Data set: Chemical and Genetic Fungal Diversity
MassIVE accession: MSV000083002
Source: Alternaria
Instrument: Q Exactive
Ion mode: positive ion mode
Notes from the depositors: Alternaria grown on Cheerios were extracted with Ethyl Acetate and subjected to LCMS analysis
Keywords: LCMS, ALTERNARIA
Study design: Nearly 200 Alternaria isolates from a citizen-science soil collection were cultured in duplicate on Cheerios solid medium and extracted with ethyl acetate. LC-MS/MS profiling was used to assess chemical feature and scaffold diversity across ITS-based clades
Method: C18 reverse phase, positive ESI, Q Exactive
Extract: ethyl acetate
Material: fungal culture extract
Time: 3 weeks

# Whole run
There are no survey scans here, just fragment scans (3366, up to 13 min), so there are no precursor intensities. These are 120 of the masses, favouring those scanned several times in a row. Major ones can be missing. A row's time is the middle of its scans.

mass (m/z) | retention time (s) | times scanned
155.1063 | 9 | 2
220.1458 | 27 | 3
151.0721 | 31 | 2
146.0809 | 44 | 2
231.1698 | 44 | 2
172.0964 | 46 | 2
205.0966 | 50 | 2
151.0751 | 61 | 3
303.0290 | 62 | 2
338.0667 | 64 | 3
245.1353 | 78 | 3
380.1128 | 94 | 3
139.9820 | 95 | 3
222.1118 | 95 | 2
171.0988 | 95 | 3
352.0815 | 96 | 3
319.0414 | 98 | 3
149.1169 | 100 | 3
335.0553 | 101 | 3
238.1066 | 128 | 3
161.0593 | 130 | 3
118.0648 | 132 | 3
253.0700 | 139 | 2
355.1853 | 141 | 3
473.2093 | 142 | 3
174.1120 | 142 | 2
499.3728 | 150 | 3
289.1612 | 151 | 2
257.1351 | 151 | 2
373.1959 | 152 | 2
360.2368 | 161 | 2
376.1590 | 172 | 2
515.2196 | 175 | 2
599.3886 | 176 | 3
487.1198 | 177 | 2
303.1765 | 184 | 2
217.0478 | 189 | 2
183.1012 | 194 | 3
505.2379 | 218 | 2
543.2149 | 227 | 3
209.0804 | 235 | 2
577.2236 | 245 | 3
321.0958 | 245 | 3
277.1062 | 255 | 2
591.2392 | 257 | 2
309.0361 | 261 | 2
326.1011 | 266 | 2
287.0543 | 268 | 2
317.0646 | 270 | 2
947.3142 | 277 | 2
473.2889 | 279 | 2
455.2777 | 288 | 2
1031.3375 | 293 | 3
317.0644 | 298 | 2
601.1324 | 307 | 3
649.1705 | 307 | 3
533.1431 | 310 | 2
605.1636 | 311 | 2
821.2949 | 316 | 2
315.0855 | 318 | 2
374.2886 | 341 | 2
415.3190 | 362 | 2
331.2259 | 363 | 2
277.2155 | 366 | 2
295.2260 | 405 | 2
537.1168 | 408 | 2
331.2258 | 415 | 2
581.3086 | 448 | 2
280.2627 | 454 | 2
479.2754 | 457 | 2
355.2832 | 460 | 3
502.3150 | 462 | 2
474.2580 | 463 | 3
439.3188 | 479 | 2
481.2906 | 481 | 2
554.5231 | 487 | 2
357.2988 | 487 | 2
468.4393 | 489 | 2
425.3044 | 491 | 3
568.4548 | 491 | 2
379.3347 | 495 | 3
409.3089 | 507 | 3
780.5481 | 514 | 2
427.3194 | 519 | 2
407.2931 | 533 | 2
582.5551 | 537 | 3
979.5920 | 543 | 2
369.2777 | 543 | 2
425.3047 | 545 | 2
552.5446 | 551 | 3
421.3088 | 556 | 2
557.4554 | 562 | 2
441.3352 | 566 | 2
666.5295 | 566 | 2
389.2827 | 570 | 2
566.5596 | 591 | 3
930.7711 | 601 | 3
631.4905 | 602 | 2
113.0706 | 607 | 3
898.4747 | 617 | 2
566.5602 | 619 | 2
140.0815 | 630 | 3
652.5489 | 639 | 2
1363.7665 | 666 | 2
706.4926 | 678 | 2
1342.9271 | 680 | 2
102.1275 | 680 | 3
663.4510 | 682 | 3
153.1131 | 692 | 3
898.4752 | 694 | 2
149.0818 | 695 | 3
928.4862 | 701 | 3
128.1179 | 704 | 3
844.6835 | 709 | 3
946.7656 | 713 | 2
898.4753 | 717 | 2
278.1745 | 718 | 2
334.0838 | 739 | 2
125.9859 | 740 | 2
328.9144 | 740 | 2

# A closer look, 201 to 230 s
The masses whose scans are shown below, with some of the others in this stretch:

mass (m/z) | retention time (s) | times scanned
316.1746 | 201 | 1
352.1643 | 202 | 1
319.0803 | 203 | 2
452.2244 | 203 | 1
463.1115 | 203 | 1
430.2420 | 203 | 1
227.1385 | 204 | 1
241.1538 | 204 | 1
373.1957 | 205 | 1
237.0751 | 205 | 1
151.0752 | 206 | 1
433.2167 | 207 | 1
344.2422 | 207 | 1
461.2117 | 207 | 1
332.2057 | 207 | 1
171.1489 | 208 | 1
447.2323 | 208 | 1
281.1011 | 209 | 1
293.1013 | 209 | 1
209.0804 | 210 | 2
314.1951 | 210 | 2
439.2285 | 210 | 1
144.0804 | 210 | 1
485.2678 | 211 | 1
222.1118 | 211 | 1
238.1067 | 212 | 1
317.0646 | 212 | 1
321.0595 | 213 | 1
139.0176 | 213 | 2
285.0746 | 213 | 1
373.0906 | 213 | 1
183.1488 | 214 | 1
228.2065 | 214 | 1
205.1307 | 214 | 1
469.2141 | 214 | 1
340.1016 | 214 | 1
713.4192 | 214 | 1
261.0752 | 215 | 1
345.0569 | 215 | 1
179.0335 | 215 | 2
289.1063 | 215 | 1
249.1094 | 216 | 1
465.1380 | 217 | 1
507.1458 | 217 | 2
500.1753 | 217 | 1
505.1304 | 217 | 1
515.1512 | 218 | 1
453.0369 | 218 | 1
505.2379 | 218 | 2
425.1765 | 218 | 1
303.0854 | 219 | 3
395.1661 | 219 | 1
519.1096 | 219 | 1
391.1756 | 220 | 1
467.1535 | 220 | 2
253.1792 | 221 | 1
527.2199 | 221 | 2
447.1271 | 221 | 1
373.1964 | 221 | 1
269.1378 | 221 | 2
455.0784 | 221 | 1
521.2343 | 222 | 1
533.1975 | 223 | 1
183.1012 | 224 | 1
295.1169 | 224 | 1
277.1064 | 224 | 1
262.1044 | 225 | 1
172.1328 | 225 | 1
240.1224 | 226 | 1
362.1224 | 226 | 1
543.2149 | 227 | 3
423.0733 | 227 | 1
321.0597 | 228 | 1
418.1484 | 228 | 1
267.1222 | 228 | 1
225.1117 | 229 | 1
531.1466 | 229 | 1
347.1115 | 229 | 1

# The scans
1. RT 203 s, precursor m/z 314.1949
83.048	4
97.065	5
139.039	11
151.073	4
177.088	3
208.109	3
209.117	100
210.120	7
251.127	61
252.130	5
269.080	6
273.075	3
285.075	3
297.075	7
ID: Likely formula C16H24O5 ([M+NH4]+, ion C16H28NO5+).
Peak formulas, by exact mass:
  251.127: C14H19O4+
  209.117: C12H17O3+
  139.039: C7H7O3+
  97.065: C6H9O+

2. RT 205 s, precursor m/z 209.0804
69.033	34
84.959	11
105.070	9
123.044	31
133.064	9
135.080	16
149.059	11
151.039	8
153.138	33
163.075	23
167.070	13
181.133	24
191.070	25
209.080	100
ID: Likely formula C11H12O4 ([M+H]+, ion C11H13O4+).
Peak formulas, by exact mass:
  209.080: C11H13O4+ (precursor)
  191.070: C11H11O3+ loss of H2O
  167.070: C9H11O3+ loss of C2H2O
  163.075: C10H11O2+ loss of CH2O2
  151.039: C8H7O3+ loss of C3H6O
  149.059: C9H9O2+ loss of C2H4O2
  135.080: C9H11O+ loss of C2H2O3
  133.064: C9H9O+ loss of C2H4O3
  123.044: C7H7O2+ loss of C4H6O2
  105.070: C8H9+
  69.033: C4H5O+

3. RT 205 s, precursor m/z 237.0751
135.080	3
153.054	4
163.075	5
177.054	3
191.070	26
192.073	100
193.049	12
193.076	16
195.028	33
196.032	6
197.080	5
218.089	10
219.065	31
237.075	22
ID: Likely formula C12H12O5 ([M+H]+, ion C12H13O5+).

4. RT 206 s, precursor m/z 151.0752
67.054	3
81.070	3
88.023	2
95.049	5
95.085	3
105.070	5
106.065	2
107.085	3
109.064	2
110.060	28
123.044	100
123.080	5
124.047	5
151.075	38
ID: Composition C9H11O2+; not identified further.
Peak formulas, by exact mass:
  151.075: C9H11O2+ (precursor)
  123.080: C8H11O+ loss of CO
  123.044: C7H7O2+ loss of C2H4
  105.070: C8H9+ loss of CH2O2
  95.049: C6H7O+ loss of C3H4O

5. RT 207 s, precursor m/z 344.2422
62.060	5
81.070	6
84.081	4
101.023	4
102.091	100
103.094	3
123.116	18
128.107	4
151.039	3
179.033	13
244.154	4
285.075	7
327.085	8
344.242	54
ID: Likely formula C18H33NO5 ([M+H]+, ion C18H34NO5+). Likely class: Fatty Acyls.
Chance of each structure for C18H33NO5 [M+H]+:
  CCCOC(=O)CCC(=O)OC1CC(C)(C)N(CCO)C(C)(C)C1 (in silico) (7%)
  CC(C)OC(=O)CCC(=O)OC1CC(C)(C)N(CCO)C(C)(C)C1 (in silico) (4%)
  none of these (89%)
Peak formulas, by exact mass:
  344.242: C18H34NO5+ (precursor)
  128.107: C7H14NO+
  123.116: C9H15+
  102.091: C5H12NO+
  101.023: C4H5O3+
  84.081: C5H10N+
  81.070: C6H9+
  62.060: C2H8NO+

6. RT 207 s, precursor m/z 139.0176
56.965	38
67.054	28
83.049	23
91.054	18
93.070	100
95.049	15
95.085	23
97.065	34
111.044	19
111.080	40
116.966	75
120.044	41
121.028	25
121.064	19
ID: No confident match or formula.

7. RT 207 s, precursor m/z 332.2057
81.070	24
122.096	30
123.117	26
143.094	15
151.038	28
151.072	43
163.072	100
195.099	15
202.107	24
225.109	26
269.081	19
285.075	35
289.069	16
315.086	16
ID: Tentative composition C16H30NO6+. This scan alone may not settle the call. Some main peaks are unassigned, so the spectrum may be mixed.

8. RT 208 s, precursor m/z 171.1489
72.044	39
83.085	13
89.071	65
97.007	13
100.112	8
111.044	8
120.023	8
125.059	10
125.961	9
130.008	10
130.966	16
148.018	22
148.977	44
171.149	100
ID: Likely formula C9H18N2O ([M+H]+, ion C9H19N2O+).

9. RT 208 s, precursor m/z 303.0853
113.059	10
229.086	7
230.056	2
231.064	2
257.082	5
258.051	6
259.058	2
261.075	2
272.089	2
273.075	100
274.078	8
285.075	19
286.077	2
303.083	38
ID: Likely formula C16H14O6 ([M+H]+, ion C16H15O6+).
Peak formulas, by exact mass:
  303.083: C16H15O6+ (precursor)
  285.075: C16H13O5+ loss of H2O
  273.075: C15H13O5+ loss of CH2O
  229.086: C14H13O3+ loss of C2H2O3
  113.059: C6H9O2+

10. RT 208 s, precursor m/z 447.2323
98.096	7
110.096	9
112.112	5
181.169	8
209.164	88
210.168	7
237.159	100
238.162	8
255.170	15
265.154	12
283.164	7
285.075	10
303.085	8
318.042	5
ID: Candidate ion formulas, none certain: C20H35N2O9+ 0.75. Top candidate: [M+H]+ of C20H34N2O9. If C20H35N2O9+: fragment formulas: 283.164 C14H23N2O4+, 265.154 C14H21N2O3+, 255.170 C13H23N2O3+, 237.159 C13H21N2O2+, 209.164 C12H21N2O+, 181.169 C11H21N2+, 112.112 C7H14N+, 110.096 C7H12N+, 98.096 C6H12N+.

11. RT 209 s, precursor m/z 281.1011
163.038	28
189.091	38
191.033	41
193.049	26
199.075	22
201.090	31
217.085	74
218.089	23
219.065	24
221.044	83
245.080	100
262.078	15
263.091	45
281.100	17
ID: [M+H]+ of C14H16O6; best candidate, uncertain: CC(O)CC(O)Cc1cc2cc(O)cc(O)c2c(=O)o1. Likely class: Isocoumarins and derivatives.
Chance of each structure for C14H16O6 [M+H]+:
  CC(O)CC(O)Cc1cc2cc(O)cc(O)c2c(=O)o1 (57%)
  none of these (43%)
Peak formulas, by exact mass:
  281.100: C14H17O6+ (precursor)
  263.091: C14H15O5+ loss of H2O
  245.080: C14H13O4+ loss of 2 H2O
  221.044: C11H9O5+ loss of C3H8O
  219.065: C12H11O4+ loss of C2H6O2
  217.085: C13H13O3+ loss of CH2O2 + H2O
  201.090: C13H13O2+ loss of CH4O4
  199.075: C13H11O2+
  193.049: C10H9O4+ loss of C4H8O2
  191.033: C10H7O4+ loss of C4H10O2
  189.091: C12H13O2+ loss of C2H4O4
  163.038: C9H7O3+

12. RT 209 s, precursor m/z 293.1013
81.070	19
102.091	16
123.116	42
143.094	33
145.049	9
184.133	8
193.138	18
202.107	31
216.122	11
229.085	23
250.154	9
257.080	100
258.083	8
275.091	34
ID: [M+H]+ of C15H16O6, probably Altenuene, COc1cc(O)c2c(c1)C1=CC(O)C(O)CC1(C)OC2=O.
Chance of each structure for C15H16O6 [M+H]+:
  Altenuene, COc1cc(O)c2c(c1)C1=CC(O)C(O)CC1(C)OC2=O (75%)
  none of these (25%)
Peak formulas, by exact mass:
  275.091: C15H15O5+ loss of H2O
  257.080: C15H13O4+ loss of 2 H2O
  229.085: C14H13O3+ loss of CH2O2 + H2O
  145.049: C6H9O4+
  81.070: C6H9+

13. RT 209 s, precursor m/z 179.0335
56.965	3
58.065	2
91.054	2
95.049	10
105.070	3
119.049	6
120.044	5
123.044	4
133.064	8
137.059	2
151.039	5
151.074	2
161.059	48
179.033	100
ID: Likely formula C9H6O4 ([M+H]+, ion C9H7O4+).

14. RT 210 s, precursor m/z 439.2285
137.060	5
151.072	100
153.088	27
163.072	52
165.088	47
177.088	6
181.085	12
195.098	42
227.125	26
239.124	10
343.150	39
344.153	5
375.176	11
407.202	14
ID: Tentative composition C21H36NaO8+. This ion alone may not settle the call.
Peak formulas, by exact mass:
  407.202: C20H32NaO7+ loss of CH4O
  239.124: C11H20NaO4+
  227.125: C10H20NaO4+
  195.098: C9H16NaO3+
  181.085: C10H13O3+
  177.088: C9H14NaO2+
  165.088: C8H14NaO2+
  163.072: C8H12NaO2+
  153.088: C7H14NaO2+
  151.072: C7H12NaO2+
  137.060: C8H9O2+

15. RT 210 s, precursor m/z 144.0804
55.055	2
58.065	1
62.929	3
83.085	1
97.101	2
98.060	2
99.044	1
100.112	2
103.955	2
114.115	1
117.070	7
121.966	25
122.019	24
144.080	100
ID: Tentative composition C10H10N+.

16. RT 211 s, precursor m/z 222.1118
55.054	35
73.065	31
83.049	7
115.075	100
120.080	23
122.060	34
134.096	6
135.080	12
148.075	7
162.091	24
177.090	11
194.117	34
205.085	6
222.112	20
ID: Composition C12H16NO3+; not identified further.
Peak formulas, by exact mass:
  222.112: C12H16NO3+ (precursor)
  205.085: C12H13O3+ loss of NH3
  194.117: C11H16NO2+ loss of CO
  177.090: C11H13O2+ loss of CH3NO
  162.091: C10H12NO+ loss of C2H4O2
  148.075: C9H10NO+ loss of C3H6O2
  135.080: C9H11O+ loss of C3H5NO2
  134.096: C9H12N+ loss of C3H4O3
  122.060: C7H8NO+
  120.080: C8H10N+
  115.075: C6H11O2+
  83.049: C5H7O+
  73.065: C4H9O+
  55.054: C4H7+

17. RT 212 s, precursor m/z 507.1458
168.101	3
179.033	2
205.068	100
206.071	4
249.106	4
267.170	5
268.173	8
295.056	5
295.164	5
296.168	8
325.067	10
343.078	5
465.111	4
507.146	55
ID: Likely formula C22H28O12 ([M+Na]+, ion C22H28NaO12+).
Peak formulas, by exact mass:
  507.146: C22H28NaO12+ (precursor)
  343.078: C16H16NaO7+
  325.067: C16H14NaO6+
  295.056: C15H12NaO5+
  205.068: C6H14NaO6+

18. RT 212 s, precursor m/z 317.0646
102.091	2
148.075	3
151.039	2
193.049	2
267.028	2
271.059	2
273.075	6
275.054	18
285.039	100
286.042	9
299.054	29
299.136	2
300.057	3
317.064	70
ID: Composition C16H13O7+; not identified further.
Peak formulas, by exact mass:
  317.064: C16H13O7+ (precursor)
  299.054: C16H11O6+ loss of H2O
  285.039: C15H9O6+ loss of CH4O
  275.054: C14H11O6+ loss of C2H2O
  273.075: C15H13O5+ loss of CO2

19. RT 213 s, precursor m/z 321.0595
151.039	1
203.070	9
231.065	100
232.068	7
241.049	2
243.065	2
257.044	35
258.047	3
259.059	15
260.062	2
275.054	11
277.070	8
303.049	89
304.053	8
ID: Likely formula C15H12O8 ([M+H]+, ion C15H13O8+). Likely class: Benzene and substituted derivatives.
Peak formulas, by exact mass:
  303.049: C15H11O7+ loss of H2O
  277.070: C14H13O6+ loss of CO2
  275.054: C14H11O6+ loss of CH2O2
  259.059: C14H11O5+ loss of CH2O3
  257.044: C14H9O5+ loss of CH2O2 + H2O
  231.065: C13H11O4+ loss of C2H2O4
  203.070: C12H11O3+

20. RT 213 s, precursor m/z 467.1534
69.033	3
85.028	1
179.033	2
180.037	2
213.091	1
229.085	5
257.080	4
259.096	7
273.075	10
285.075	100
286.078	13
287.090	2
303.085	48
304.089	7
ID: Likely formula C22H26O11 ([M+H]+, ion C22H27O11+). Likely class: Benzene and substituted derivatives.
Peak formulas, by exact mass:
  303.085: C16H15O6+
  285.075: C16H13O5+
  273.075: C15H13O5+
  259.096: C15H15O4+
  257.080: C15H13O4+
  229.085: C14H13O3+

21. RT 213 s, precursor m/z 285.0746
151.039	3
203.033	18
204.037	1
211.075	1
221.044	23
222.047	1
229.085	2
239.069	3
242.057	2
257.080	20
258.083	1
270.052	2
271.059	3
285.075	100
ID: Composition C16H13O5+; not identified further.
Peak formulas, by exact mass:
  285.075: C16H13O5+ (precursor)
  271.059: C15H11O5+ loss of CH2
  257.080: C15H13O4+ loss of CO
  239.069: C15H11O3+ loss of CH2O2
  229.085: C14H13O3+ loss of C2O2
  221.044: C11H9O5+ loss of C5H4
  211.075: C14H11O2+ loss of C2H2O3
  203.033: C11H7O4+ loss of C5H6O
  151.039: C8H7O3+

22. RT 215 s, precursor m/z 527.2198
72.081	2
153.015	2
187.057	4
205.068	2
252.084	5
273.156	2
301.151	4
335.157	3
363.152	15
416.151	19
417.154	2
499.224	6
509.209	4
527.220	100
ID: Tentative composition C22H36N2NaO11+.
Peak formulas, by exact mass:
  527.220: C22H36N2NaO11+ (precursor)
  509.209: C22H34N2NaO10+ loss of H2O
  499.224: C21H36N2NaO10+ loss of CO
  416.151: C16H27NNaO10+
  363.152: C16H24N2NaO6+
  335.157: C15H24N2NaO5+
  301.151: C15H22N2NaO3+
  273.156: C14H22N2NaO2+
  252.084: C10H15NNaO5+
  205.068: C6H14NaO6+
  187.057: C6H12NaO5+
  153.015: C5H6NaO4+
  72.081: C4H10N+

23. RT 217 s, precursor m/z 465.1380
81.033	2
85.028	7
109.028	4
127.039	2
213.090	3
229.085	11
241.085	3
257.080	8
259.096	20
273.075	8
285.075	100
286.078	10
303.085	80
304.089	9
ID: Likely formula C22H24O11 ([M+H]+, ion C22H25O11+). Likely class: Organooxygen compounds.
Peak formulas, by exact mass:
  303.085: C16H15O6+
  285.075: C16H13O5+
  273.075: C15H13O5+
  259.096: C15H15O4+
  257.080: C15H13O4+
  229.085: C14H13O3+
  85.028: C4H5O2+

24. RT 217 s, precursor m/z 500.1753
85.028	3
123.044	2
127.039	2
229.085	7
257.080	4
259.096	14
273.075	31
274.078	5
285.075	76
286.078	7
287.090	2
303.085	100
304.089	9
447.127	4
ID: Likely formula C22H26O12 ([M+NH4]+, ion C22H30NO12+).
Peak formulas, by exact mass:
  447.127: C22H23O10+ loss of 2 H2O + NH3
  303.085: C16H15O6+
  273.075: C15H13O5+
  259.096: C15H15O4+
  257.080: C15H13O4+
  229.085: C14H13O3+

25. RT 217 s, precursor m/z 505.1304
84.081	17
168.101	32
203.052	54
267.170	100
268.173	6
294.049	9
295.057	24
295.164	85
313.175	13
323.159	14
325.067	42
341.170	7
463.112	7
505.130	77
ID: Appears at about the same time as scan 24, and together they fit one molecule, C22H26O12, as [M+NH4]+ there and [M+Na]+ here. From this scan alone: Mass differences fit C6H12O6 to 325.067. Fragments with one fitting formula: 84.081 C5H10N+. Candidate ion formulas, none certain: C20H29N2O9S2+ 0.13.

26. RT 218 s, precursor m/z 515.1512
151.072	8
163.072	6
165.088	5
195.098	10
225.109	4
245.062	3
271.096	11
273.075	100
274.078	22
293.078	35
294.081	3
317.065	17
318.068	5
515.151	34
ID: Likely formula C24H28O11 ([M+Na]+, ion C24H28NaO11+).
Peak formulas, by exact mass:
  515.151: C24H28NaO11+ (precursor)
  317.065: C16H13O7+
  293.078: C16H14NaO4+
  273.075: C15H13O5+
  271.096: C16H15O4+
  225.109: C10H18NaO4+
  195.098: C9H16NaO3+
  165.088: C8H14NaO2+
  163.072: C8H12NaO2+
  151.072: C7H12NaO2+

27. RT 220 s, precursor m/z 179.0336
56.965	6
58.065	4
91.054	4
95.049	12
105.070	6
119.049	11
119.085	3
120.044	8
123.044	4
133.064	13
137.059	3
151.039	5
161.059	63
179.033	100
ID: Likely formula C9H6O4 ([M+H]+, ion C9H7O4+).

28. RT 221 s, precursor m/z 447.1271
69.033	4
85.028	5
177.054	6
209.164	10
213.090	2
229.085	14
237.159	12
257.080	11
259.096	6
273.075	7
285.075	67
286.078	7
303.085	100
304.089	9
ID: Comes out with scan 24, and together they fit one molecule, C22H26O12, as [M+NH4]+ there and [M+H-2H2O]+ here. That would make the ion C22H23O10+.
Peak formulas, by exact mass:
  303.085: C16H15O6+
  285.075: C16H13O5+
  273.075: C15H13O5+
  259.096: C15H15O4+
  257.080: C15H13O4+
  229.085: C14H13O3+
  177.054: C10H9O3+
  85.028: C4H5O2+
  69.033: C4H5O+

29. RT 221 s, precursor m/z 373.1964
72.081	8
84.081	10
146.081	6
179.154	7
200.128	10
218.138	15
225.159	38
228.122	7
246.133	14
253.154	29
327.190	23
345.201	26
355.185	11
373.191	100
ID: Mass differences fit H2O to 355.185, CO to 345.201, CH2O2 to 327.190. Candidate ion formulas, none certain: C17H29N2O7+ 0.85. Top candidate: [M+H]+ of C17H28N2O7. If C17H29N2O7+: assigned ions: 355.185 C17H27N2O6+, 345.201 C16H29N2O6+, 327.190 C16H27N2O5+, 253.154 C13H21N2O3+, 246.133 C11H20NO5+, 228.122 C11H18NO4+, 225.159 C12H21N2O2+, 218.138 C10H20NO4+, 200.128 C10H18NO3+, 179.154 C11H19N2+, 146.081 C6H12NO3+, 84.081 C5H10N+, 72.081 C4H10N+.

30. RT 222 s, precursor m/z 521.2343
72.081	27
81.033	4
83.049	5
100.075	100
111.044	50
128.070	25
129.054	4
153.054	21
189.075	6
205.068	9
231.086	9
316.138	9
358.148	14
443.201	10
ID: Likely formula C22H36N2O12 ([M+H]+, ion C22H37N2O12+). Likely class: Carboxylic acids and derivatives.
Peak formulas, by exact mass:
  443.201: C20H31N2O9+ loss of C2H6O3
  358.148: C16H24NO8+
  316.138: C14H22NO7+
  231.086: C10H15O6+
  189.075: C8H13O5+
  153.054: C8H9O3+
  129.054: C6H9O3+
  128.070: C6H10NO2+
  111.044: C6H7O2+
  100.075: C5H10NO+
  83.049: C5H7O+
  72.081: C4H10N+

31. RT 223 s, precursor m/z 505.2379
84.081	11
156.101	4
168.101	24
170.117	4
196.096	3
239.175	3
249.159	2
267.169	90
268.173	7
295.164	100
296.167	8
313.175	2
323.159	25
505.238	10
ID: Fragments with one fitting formula: 84.081 C5H10N+. Candidate ion formulas, none certain: C23H41N2O6S2+ 0.35.

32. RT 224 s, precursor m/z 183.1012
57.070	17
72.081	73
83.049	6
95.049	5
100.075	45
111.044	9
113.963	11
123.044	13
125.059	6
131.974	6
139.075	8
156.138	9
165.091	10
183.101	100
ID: Composition C10H15O3+; not identified further.

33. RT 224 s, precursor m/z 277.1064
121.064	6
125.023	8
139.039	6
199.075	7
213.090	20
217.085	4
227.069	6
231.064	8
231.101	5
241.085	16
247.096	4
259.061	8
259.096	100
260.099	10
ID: Composition C15H17O5+; not identified further.
Peak formulas, by exact mass:
  259.096: C15H15O4+ loss of H2O
  247.096: C14H15O4+ loss of CH2O
  241.085: C15H13O3+ loss of 2 H2O
  231.101: C14H15O3+ loss of CH2O2
  231.064: C13H11O4+ loss of C2H6O
  227.069: C14H11O3+
  217.085: C13H13O3+ loss of C2H4O2
  213.090: C14H13O2+ loss of CH2O2 + H2O
  199.075: C13H11O2+ loss of C2H6O3
  139.039: C7H7O3+
  125.023: C6H5O3+
  121.064: C8H9O+

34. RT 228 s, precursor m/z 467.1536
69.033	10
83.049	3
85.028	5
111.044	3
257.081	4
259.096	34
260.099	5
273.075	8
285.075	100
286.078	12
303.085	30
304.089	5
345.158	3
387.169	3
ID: Likely formula C22H26O11 ([M+H]+, ion C22H27O11+). Likely class: Benzene and substituted derivatives.
Peak formulas, by exact mass:
  303.085: C16H15O6+
  285.075: C16H13O5+
  273.075: C15H13O5+
  259.096: C15H15O4+
  85.028: C4H5O2+
  69.033: C4H5O+

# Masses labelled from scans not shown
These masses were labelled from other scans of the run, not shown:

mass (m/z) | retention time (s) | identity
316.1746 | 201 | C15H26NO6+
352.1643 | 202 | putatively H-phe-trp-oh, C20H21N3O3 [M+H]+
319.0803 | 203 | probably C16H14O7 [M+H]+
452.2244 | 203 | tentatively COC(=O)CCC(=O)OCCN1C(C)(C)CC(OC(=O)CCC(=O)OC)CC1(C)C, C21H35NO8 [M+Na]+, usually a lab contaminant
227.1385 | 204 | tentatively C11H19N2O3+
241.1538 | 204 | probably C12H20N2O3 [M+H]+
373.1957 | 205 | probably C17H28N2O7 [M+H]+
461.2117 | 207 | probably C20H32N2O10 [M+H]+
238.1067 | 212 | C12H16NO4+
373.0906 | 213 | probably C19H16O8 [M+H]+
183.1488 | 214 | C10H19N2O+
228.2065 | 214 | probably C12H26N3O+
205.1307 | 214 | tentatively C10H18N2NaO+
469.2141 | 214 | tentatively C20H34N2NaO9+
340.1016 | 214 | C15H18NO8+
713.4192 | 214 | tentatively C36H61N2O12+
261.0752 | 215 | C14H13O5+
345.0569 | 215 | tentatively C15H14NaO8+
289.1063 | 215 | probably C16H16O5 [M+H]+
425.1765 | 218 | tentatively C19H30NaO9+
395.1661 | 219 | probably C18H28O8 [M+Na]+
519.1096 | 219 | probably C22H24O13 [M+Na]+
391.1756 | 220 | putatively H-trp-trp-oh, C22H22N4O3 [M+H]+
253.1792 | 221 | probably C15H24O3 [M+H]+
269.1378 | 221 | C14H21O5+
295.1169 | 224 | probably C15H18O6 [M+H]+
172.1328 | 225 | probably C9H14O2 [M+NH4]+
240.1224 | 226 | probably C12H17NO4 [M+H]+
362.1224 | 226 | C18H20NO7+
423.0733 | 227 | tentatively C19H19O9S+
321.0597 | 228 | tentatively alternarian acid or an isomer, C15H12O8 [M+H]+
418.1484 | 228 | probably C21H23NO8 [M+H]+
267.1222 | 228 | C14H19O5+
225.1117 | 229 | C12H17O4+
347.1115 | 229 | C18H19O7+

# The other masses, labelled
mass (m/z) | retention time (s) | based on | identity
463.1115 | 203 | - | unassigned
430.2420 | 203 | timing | probably [M+H]+ of the molecule that gives 452.2244 (C21H35NO8), usually a lab contaminant
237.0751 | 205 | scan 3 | probably C12H12O5 [M+H]+
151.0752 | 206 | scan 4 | C9H11O2+
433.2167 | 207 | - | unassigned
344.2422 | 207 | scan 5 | probably C18H33NO5 [M+H]+
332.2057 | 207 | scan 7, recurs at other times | tentatively C16H30NO6+ (the spectrum may be mixed) (perhaps background, or a peak's tail)
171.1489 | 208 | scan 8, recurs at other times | probably C9H18N2O [M+H]+ (perhaps background, or a peak's tail)
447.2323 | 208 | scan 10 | unassigned
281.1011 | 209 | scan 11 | tentatively CC(O)CC(O)Cc1cc2cc(O)cc(O)c2c(=O)o1, C14H16O6 [M+H]+
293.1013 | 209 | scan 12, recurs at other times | likely Altenuene, C15H16O6 [M+H]+ (perhaps background, or a peak's tail)
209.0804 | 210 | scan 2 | probably C11H12O4 [M+H]+
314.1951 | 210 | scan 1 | probably C16H24O5 [M+NH4]+
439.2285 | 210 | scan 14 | tentatively C21H36NaO8+
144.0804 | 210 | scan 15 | tentatively C10H10N+
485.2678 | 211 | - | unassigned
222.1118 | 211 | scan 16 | C12H16NO3+
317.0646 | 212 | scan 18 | C16H13O7+
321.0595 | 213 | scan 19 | probably C15H12O8 [M+H]+
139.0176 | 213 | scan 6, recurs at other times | unassigned (perhaps background, or a peak's tail)
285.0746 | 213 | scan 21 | C16H13O5+
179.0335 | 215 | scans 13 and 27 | probably C9H6O4 [M+H]+
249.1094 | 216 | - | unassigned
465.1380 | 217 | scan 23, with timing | probably [M+H-H2O]+ of the molecule that gives 500.1753 (C22H26O12)
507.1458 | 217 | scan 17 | probably C22H28O12 [M+Na]+
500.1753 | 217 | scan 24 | probably C22H26O12 [M+NH4]+
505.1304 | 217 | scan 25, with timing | probably [M+Na]+ of the molecule that gives 500.1753 (C22H26O12)
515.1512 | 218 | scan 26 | probably C24H28O11 [M+Na]+
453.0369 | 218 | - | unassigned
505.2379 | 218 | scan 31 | unassigned
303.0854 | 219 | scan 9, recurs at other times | probably C16H14O6 [M+H]+ (perhaps background, or a peak's tail)
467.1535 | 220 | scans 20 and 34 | probably C22H26O11 [M+H]+
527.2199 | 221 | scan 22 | tentatively C22H36N2NaO11+
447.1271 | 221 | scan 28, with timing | probably [M+H-2H2O]+ of the molecule that gives 500.1753 (C22H26O12)
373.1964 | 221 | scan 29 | unassigned
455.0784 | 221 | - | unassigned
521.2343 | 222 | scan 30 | probably C22H36N2O12 [M+H]+
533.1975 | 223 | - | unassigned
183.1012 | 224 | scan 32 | probably C10H15O3+
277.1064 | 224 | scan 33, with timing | probably [M+H-H2O]+ of the molecule that gives 295.1169 (C15H18O6)
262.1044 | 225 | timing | probably [M+Na]+ of the molecule that gives 240.1224 (C12H17NO4)
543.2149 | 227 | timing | probably [M+Na]+ of the molecule that gives 521.2343 (C22H36N2O12)
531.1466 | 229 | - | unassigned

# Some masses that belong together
- At 203 s, 2 masses probably come from one molecule, tentatively COC(=O)CCC(=O)OCCN1C(C)(C)CC(OC(=O)CCC(=O)OC)CC1(C)C (C21H35NO8), usually a lab contaminant: 452.2244 [M+Na]+ and 430.2420 [M+H]+.
- At 217 s, 4 masses probably come from one molecule, C22H26O12: 500.1753 [M+NH4]+, 505.1304 [M+Na]+, 465.1380 [M+H-H2O]+ and 447.1271 [M+H-2H2O]+.
- At 222 s, 2 masses probably come from one molecule, C22H36N2O12: 521.2343 [M+H]+ and 543.2149 [M+Na]+.
- At 224 s, 2 masses probably come from one molecule, C15H18O6: 295.1169 [M+H]+ and 277.1064 [M+H-H2O]+.
- At 226 s, 2 masses probably come from one molecule, C12H17NO4: 240.1224 [M+H]+ and 262.1044 [M+Na]+.